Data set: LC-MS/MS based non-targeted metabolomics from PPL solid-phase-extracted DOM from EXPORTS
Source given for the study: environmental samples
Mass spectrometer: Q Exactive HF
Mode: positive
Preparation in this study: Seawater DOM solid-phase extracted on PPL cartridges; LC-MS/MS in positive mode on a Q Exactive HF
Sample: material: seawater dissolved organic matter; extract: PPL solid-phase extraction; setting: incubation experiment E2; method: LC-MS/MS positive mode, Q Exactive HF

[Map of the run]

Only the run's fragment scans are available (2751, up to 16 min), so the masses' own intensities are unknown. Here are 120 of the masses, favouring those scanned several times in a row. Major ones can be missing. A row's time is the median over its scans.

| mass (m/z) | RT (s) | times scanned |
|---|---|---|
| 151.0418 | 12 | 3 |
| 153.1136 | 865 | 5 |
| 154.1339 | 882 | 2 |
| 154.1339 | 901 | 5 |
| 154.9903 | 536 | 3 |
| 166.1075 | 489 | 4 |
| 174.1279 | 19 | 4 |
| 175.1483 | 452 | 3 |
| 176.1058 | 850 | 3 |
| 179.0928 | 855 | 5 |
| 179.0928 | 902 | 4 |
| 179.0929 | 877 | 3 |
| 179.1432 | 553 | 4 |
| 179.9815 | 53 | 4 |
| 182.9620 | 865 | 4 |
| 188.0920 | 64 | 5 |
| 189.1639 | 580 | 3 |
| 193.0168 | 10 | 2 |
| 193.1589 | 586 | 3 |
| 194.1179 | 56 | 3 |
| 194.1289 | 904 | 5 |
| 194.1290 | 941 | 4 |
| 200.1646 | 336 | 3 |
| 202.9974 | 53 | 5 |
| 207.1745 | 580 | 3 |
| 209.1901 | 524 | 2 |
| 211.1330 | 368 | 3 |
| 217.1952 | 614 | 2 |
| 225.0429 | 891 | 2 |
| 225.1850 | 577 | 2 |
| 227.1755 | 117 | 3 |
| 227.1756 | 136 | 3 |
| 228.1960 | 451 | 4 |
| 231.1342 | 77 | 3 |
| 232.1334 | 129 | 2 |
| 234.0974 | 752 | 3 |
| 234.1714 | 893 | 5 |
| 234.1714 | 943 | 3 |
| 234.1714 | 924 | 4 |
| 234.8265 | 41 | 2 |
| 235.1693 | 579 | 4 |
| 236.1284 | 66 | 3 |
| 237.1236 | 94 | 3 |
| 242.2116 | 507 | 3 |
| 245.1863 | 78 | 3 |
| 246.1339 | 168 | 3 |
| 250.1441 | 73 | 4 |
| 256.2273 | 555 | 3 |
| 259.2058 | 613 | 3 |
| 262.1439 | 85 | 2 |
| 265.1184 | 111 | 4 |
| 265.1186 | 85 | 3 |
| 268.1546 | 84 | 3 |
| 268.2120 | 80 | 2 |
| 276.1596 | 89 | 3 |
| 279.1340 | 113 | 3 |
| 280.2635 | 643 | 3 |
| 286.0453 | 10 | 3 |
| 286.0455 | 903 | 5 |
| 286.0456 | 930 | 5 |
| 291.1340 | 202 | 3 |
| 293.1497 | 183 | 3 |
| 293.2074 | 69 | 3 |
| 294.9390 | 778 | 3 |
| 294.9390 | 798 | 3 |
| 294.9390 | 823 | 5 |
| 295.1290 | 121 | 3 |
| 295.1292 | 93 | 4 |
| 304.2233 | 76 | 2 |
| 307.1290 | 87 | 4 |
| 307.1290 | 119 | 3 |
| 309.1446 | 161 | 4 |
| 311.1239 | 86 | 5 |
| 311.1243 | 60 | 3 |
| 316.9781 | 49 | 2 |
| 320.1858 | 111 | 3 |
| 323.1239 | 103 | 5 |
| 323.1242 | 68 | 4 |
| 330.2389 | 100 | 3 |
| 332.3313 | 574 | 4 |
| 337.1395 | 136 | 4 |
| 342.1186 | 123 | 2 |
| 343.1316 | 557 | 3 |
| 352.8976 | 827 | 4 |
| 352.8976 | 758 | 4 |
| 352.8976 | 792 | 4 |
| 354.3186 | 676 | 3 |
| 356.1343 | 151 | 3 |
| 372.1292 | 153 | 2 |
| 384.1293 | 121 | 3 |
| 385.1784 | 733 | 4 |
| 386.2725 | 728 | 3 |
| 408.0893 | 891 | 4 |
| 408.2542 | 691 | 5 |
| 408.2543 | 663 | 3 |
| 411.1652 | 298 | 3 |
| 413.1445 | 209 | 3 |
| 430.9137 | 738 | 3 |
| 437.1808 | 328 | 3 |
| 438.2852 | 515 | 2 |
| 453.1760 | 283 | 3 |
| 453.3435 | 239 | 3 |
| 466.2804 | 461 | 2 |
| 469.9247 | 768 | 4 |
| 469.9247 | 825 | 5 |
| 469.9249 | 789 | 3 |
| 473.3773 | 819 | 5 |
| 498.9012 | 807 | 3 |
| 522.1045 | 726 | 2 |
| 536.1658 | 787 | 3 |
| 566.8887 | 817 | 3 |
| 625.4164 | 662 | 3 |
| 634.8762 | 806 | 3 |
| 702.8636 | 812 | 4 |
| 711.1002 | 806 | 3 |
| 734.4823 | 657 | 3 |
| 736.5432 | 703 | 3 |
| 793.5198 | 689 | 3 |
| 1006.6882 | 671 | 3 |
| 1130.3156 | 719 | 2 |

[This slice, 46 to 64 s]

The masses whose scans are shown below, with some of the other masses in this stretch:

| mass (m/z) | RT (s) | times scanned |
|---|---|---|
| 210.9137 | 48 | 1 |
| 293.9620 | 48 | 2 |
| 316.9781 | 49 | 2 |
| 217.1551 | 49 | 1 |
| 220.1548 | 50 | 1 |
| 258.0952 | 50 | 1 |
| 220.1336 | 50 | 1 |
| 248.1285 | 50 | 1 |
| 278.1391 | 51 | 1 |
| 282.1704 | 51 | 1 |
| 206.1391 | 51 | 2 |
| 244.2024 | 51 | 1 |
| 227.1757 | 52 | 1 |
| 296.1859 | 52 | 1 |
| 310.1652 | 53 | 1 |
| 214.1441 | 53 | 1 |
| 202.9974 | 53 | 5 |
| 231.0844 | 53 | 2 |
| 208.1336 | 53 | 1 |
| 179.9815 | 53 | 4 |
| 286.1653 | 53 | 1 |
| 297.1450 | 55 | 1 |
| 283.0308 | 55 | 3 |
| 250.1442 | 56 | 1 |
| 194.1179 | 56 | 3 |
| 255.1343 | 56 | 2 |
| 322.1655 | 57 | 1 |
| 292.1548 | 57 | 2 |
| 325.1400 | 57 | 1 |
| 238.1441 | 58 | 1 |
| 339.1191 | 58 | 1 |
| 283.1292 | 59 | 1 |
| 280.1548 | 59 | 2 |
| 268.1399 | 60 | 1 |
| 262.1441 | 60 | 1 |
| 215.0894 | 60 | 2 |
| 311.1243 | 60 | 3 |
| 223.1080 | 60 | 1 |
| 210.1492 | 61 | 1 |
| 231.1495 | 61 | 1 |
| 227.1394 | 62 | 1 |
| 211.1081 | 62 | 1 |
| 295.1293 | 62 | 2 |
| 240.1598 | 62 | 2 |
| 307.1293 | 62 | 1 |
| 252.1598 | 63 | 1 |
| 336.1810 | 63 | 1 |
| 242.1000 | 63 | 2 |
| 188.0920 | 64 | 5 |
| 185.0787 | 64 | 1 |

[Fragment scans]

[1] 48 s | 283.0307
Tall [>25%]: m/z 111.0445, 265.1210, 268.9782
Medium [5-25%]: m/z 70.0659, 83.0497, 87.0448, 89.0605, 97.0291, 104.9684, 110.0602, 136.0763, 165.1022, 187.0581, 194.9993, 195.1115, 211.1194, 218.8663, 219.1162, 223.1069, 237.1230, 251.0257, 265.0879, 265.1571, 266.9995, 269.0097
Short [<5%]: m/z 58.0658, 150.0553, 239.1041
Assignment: Reads as inorganic or metal-containing ion. This scan alone may not settle the call.

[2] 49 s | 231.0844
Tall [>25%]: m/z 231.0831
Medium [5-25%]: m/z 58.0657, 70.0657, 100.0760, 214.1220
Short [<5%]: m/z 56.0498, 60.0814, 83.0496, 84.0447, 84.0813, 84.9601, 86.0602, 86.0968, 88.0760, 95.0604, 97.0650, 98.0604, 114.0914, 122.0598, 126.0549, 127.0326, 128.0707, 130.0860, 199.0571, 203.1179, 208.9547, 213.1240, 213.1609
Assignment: Fragments with one fitting formula: 128.0707 C6H10NO2+, 126.0549 C6H8NO2+, 100.0760 C5H10NO+, 98.0604 C5H8NO+, 95.0604 C5H7N2+, 88.0760 C4H10NO+, 86.0602 C4H8NO+, 84.0813 C5H10N+, 84.0447 C4H6NO+, 70.0657 C4H8N+, 60.0814 C3H10N+, 58.0657 C3H8N+, 56.0498 C3H6N+.

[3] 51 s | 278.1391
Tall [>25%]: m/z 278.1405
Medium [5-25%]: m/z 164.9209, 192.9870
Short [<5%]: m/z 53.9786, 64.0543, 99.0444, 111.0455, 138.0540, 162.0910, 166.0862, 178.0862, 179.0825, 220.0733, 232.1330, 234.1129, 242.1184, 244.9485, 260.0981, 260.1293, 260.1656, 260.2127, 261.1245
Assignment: Best ion formula, uncertain: C15H20NO4+.

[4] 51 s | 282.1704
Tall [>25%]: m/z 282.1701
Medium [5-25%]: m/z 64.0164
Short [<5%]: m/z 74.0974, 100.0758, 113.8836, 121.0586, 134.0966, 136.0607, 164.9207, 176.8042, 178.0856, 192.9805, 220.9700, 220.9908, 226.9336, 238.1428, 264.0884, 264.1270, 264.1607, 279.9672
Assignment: Likely formula C15H23NO4 ([M+H]+, ion C15H24NO4+).

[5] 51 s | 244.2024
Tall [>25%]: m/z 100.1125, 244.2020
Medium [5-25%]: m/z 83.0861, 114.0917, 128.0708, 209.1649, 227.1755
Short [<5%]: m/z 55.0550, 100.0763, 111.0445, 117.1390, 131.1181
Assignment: [M+H]+ of C12H25N3O2; best candidate, uncertain: N'-(6-aminohexyl)hexanediamide, NCCCCCCNC(=O)CCCCC(N)=O.
Assigned peaks:
  244.2020: C12H26N3O2+ precursor
  227.1755: C12H23N2O2+
  209.1649: C12H21N2O+
  128.0708: C6H10NO2+
  117.1390: C6H17N2+
  114.0917: C6H12NO+
  100.1125: C6H14N+
  83.0861: C6H11+
Chance of each structure for C12H25N3O2 [M+H]+:
  N'-(6-aminohexyl)hexanediamide, NCCCCCCNC(=O)CCCCC(N)=O (0.52)
  something else (0.48)

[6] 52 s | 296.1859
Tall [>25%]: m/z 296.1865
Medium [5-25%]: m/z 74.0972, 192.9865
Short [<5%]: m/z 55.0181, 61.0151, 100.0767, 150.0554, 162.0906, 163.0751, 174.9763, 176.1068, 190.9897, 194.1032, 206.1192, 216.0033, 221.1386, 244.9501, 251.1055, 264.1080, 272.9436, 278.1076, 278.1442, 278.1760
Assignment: Neutral losses: H2O to 278.1760. Fragments with one fitting formula: 55.0181 C3H3O+.

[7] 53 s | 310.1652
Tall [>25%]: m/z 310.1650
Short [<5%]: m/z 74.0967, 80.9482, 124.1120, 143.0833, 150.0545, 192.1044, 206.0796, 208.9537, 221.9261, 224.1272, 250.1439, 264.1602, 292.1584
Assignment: Best ion formula, uncertain: C16H24NO5+. This scan alone may not settle the call.

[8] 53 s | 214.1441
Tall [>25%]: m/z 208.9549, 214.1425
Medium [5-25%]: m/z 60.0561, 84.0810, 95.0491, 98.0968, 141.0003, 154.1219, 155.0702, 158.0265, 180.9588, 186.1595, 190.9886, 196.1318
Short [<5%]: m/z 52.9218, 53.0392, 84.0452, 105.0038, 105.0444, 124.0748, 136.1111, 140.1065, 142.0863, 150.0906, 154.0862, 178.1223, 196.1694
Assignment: Neutral losses: C3H9N to 155.0702. Fragments with one fitting formula: 142.0863 C7H12NO2+, 98.0968 C6H12N+, 95.0491 C6H7O+, 84.0810 C5H10N+, 53.0392 C4H5+.

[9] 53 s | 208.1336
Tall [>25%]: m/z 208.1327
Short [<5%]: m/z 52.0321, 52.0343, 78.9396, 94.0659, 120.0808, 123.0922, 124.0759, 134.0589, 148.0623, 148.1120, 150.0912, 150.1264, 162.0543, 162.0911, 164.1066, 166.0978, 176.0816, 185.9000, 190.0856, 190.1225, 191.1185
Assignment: Composition C12H18NO2+; not identified further.

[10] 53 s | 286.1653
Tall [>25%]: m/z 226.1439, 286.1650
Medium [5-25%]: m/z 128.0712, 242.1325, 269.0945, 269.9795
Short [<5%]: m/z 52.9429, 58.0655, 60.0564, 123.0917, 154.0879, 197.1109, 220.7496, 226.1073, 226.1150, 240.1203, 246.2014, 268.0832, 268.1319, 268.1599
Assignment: Best ion formula, uncertain: C14H24NO5+. This scan alone may not settle the call.
Assigned peaks:
  286.1650: C14H24NO5+ precursor
  226.1439: C12H20NO3+
  226.1073: C11H16NO4+
  128.0712: C6H10NO2+

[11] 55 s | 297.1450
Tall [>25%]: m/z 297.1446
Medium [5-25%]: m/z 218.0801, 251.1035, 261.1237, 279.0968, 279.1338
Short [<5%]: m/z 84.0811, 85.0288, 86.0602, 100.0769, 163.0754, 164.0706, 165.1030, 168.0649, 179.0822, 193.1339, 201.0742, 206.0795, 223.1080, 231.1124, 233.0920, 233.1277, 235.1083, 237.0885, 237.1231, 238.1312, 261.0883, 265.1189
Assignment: Best ion formula, uncertain: C14H21N2O5+.

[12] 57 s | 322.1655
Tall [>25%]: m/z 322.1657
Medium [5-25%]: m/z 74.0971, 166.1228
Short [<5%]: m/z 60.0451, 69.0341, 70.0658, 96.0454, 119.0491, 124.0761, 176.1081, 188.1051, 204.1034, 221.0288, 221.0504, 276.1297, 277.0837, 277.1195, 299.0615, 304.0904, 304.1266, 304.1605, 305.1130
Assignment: Best ion formula, uncertain: C17H24NO5+. This scan alone may not settle the call.
Assigned peaks:
  322.1657: C17H24NO5+ precursor
  204.1034: C12H14NO2+
  176.1081: C11H14NO+
  166.1228: C10H16NO+
  124.0761: C7H10NO+
  119.0491: C8H7O+
  96.0454: C5H6NO+
  74.0971: C4H12N+
  70.0658: C4H8N+
  69.0341: C4H5O+
  60.0451: C2H6NO+

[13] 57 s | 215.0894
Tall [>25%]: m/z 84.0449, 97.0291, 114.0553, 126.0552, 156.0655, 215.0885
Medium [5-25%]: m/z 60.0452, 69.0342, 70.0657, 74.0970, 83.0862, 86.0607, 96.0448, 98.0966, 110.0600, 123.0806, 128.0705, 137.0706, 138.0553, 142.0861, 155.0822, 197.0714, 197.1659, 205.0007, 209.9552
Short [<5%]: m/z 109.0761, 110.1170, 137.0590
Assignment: Fragments with one fitting formula: 156.0655 C7H10NO3+, 155.0822 C7H11N2O2+, 138.0553 C7H8NO2+, 110.0600 C6H8NO+, 96.0448 C5H6NO+, 86.0607 C4H8NO+, 84.0449 C4H6NO+, 83.0862 C6H11+, 70.0657 C4H8N+.

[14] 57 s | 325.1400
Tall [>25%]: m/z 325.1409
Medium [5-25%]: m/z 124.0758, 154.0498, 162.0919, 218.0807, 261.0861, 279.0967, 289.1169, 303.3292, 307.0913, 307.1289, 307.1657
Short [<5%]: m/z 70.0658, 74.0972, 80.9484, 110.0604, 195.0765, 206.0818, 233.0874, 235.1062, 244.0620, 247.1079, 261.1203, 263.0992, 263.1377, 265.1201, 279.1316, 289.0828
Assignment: Composition C15H21N2O6+; not identified further. This scan alone may not settle the call.

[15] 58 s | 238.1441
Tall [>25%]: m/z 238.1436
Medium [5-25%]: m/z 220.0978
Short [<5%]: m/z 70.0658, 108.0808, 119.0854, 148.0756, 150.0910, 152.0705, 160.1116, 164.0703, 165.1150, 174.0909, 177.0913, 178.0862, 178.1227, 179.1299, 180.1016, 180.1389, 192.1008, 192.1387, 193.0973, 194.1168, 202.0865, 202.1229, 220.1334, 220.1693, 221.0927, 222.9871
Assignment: Likely formula C13H19NO3 ([M+H]+, ion C13H20NO3+).
Assigned peaks:
  238.1436: C13H20NO3+ precursor
  220.1334: C13H18NO2+
  202.1229: C13H16NO+
  192.1387: C12H18NO+
  180.1389: C11H18NO+
  180.1016: C10H14NO2+
  178.1227: C11H16NO+
  178.0862: C10H12NO2+
  177.0913: C11H13O2+
  165.1150: C10H15NO+•
  164.0703: C9H10NO2+
  152.0705: C8H10NO2+
  150.0910: C9H12NO+
  148.0756: C9H10NO+
  119.0854: C9H11+
  108.0808: C7H10N+
  70.0658: C4H8N+

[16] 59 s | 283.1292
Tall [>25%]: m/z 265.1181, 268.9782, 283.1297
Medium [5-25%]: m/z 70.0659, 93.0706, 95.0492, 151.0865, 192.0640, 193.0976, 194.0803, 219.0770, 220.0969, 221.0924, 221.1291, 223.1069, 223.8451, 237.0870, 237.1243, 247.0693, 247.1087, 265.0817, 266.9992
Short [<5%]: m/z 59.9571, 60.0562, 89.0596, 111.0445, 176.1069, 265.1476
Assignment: Best ion formula, uncertain: C13H19N2O5+. Another ion of the same compound would help confirm this.

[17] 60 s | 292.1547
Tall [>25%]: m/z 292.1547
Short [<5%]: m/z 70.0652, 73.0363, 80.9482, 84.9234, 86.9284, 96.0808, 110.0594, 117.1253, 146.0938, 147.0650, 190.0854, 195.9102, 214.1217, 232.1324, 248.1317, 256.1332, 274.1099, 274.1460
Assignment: Best ion formula, uncertain: C16H22NO4+.

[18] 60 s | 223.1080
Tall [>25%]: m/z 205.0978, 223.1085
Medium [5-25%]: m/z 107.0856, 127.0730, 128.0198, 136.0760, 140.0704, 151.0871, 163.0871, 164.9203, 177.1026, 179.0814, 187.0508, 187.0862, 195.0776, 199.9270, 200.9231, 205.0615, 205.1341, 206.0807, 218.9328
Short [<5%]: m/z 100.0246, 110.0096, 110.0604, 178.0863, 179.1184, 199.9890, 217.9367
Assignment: Likely formula C11H14N2O3 ([M+H]+, ion C11H15N2O3+).
Assigned peaks:
  223.1085: C11H15N2O3+ precursor
  205.0978: C11H13N2O2+
  195.0776: C9H11N2O3+
  187.0862: C11H11N2O+
  179.1184: C10H15N2O+
  179.0814: C9H11N2O2+
  178.0863: C10H12NO2+
  177.1026: C10H13N2O+
  163.0871: C9H11N2O+
  151.0871: C8H11N2O+
  140.0704: C7H10NO2+
  136.0760: C8H10NO+
  110.0604: C6H8NO+
  107.0856: C8H11+

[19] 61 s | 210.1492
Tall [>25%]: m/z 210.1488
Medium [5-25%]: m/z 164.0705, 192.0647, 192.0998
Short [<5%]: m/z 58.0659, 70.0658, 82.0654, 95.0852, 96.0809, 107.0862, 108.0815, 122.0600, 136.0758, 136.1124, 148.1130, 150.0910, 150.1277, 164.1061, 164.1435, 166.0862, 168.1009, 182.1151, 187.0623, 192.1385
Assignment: Likely formula C12H19NO2 ([M+H]+, ion C12H20NO2+).
Assigned peaks:
  210.1488: C12H20NO2+ precursor
  192.1385: C12H18NO+
  166.0862: C9H12NO2+
  164.1435: C11H18N+
  150.1277: C10H16N+
  150.0910: C9H12NO+
  148.1130: C10H14N+
  136.1124: C9H14N+
  136.0758: C8H10NO+
  122.0600: C7H8NO+
  108.0815: C7H10N+
  107.0862: C8H11+
  96.0809: C6H10N+
  95.0852: C7H11+
  82.0654: C5H8N+
  70.0658: C4H8N+
  58.0659: C3H8N+

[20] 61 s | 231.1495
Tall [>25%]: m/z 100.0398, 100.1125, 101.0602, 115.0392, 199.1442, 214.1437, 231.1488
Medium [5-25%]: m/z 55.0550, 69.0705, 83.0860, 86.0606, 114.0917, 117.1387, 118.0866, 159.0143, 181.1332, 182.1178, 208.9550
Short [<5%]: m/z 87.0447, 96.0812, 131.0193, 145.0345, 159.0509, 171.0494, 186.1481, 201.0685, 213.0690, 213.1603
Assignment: Best ion formula, uncertain: C14H19N2O+.

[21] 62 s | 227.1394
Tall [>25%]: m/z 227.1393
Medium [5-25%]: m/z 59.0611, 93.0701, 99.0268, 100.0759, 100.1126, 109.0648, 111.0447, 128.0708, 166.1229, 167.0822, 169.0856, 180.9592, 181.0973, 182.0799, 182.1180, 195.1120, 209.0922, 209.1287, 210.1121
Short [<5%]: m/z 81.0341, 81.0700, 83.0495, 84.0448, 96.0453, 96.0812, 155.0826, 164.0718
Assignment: Likely formula C11H18N2O3 ([M+H]+, ion C11H19N2O3+).
Assigned peaks:
  227.1393: C11H19N2O3+ precursor
  209.1287: C11H17N2O2+
  182.1180: C10H16NO2+
  181.0973: C9H13N2O2+
  169.0856: C9H13O3+
  167.0822: C8H11N2O2+
  166.1229: C10H16NO+
  164.0718: C9H10NO2+
  155.0826: C7H11N2O2+
  128.0708: C6H10NO2+
  111.0447: C6H7O2+
  109.0648: C7H9O+
  100.1126: C6H14N+
  100.0759: C5H10NO+
  96.0812: C6H10N+
  96.0453: C5H6NO+
  93.0701: C7H9+
  84.0448: C4H6NO+
  83.0495: C5H7O+
  81.0700: C6H9+
  81.0341: C5H5O+
  59.0611: C2H7N2+
Chance of each structure for C11H18N2O3 [M+H]+:
  Amobarbital, CCC1(CCC(C)C)C(=O)N=C(O)NC1=O (0.16)
  4-(4-aminopentanoylamino)cyclopent-2-ene-1-carboxylic acid, CC(N)CCC(=O)NC1C=CC(C(=O)O)C1 (0.03)
  something else (0.81)

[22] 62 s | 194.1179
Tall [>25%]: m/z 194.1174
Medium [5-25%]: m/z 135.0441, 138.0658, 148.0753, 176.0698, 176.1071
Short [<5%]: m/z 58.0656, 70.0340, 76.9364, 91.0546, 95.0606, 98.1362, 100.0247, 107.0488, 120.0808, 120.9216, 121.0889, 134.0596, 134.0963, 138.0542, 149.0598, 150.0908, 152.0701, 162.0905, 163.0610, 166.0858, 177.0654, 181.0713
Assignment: Composition C11H16NO2+; not identified further. This scan alone may not settle the call.
Assigned peaks:
  194.1174: C11H16NO2+ precursor
  176.1071: C11H14NO+
  149.0598: C9H9O2+
  148.0753: C9H10NO+
  135.0441: C8H7O2+
  134.0963: C9H12N+
  134.0596: C8H8NO+
  121.0889: C8H11N+•
  120.0808: C8H10N+
  107.0488: C7H7O+
  91.0546: C7H7+
  58.0656: C3H8N+

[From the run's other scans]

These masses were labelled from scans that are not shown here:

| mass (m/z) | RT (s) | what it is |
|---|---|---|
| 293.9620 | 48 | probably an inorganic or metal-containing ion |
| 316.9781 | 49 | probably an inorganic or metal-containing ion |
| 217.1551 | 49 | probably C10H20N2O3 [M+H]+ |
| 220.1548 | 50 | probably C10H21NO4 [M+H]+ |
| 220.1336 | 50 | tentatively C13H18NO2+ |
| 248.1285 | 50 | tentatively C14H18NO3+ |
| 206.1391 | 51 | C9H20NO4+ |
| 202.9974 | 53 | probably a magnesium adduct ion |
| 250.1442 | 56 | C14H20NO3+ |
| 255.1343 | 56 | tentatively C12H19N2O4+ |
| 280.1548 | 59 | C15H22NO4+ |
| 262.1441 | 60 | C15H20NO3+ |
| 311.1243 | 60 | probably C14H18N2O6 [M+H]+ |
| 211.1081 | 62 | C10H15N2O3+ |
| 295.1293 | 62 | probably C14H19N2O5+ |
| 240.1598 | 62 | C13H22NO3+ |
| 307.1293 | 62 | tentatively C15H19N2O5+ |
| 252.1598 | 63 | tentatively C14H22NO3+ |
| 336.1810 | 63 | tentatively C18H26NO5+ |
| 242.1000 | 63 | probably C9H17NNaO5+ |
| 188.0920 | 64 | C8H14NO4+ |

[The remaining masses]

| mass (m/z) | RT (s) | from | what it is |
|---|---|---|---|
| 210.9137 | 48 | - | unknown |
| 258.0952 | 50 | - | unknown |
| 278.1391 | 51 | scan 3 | tentatively C15H20NO4+ |
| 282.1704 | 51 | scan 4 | probably C15H23NO4 [M+H]+ |
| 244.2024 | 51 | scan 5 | tentatively N'-(6-aminohexyl)hexanediamide, C12H25N3O2 [M+H]+, usually a lab contaminant |
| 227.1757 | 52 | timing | probably [M+H-NH3]+ of the molecule that gives 244.2024 (tentatively N'-(6-aminohexyl)hexanediamide), usually a lab contaminant |
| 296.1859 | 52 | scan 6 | unknown |
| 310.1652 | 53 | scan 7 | tentatively C16H24NO5+ |
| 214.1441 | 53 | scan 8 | unknown |
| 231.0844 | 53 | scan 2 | unknown |
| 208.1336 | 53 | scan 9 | probably C12H18NO2+ |
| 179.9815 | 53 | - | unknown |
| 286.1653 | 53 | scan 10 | tentatively C14H24NO5+ |
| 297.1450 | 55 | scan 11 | tentatively C14H21N2O5+ |
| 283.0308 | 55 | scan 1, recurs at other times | probably an inorganic or metal-containing ion (perhaps background, or a peak's tail) |
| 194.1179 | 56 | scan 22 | probably C11H16NO2+ |
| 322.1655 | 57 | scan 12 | tentatively C17H24NO5+ |
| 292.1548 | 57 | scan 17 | tentatively C16H22NO4+ |
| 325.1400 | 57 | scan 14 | probably C15H21N2O6+ |
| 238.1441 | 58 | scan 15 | probably C13H19NO3 [M+H]+ |
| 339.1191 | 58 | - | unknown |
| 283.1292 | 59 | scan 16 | tentatively C13H19N2O5+ |
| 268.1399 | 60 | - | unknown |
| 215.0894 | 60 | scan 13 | unknown |
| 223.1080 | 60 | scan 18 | probably C11H14N2O3 [M+H]+ |
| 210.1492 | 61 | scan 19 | probably C12H19NO2 [M+H]+ |
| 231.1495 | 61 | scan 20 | tentatively C14H19N2O+ |
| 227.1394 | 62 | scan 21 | probably C11H18N2O3 [M+H]+ |
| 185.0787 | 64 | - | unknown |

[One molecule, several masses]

- At 51 s, 2 masses probably come from one molecule, tentatively N'-(6-aminohexyl)hexanediamide (C12H25N3O2), usually a lab contaminant: 244.2024 [M+H]+ and 227.1757 [M+H-NH3]+.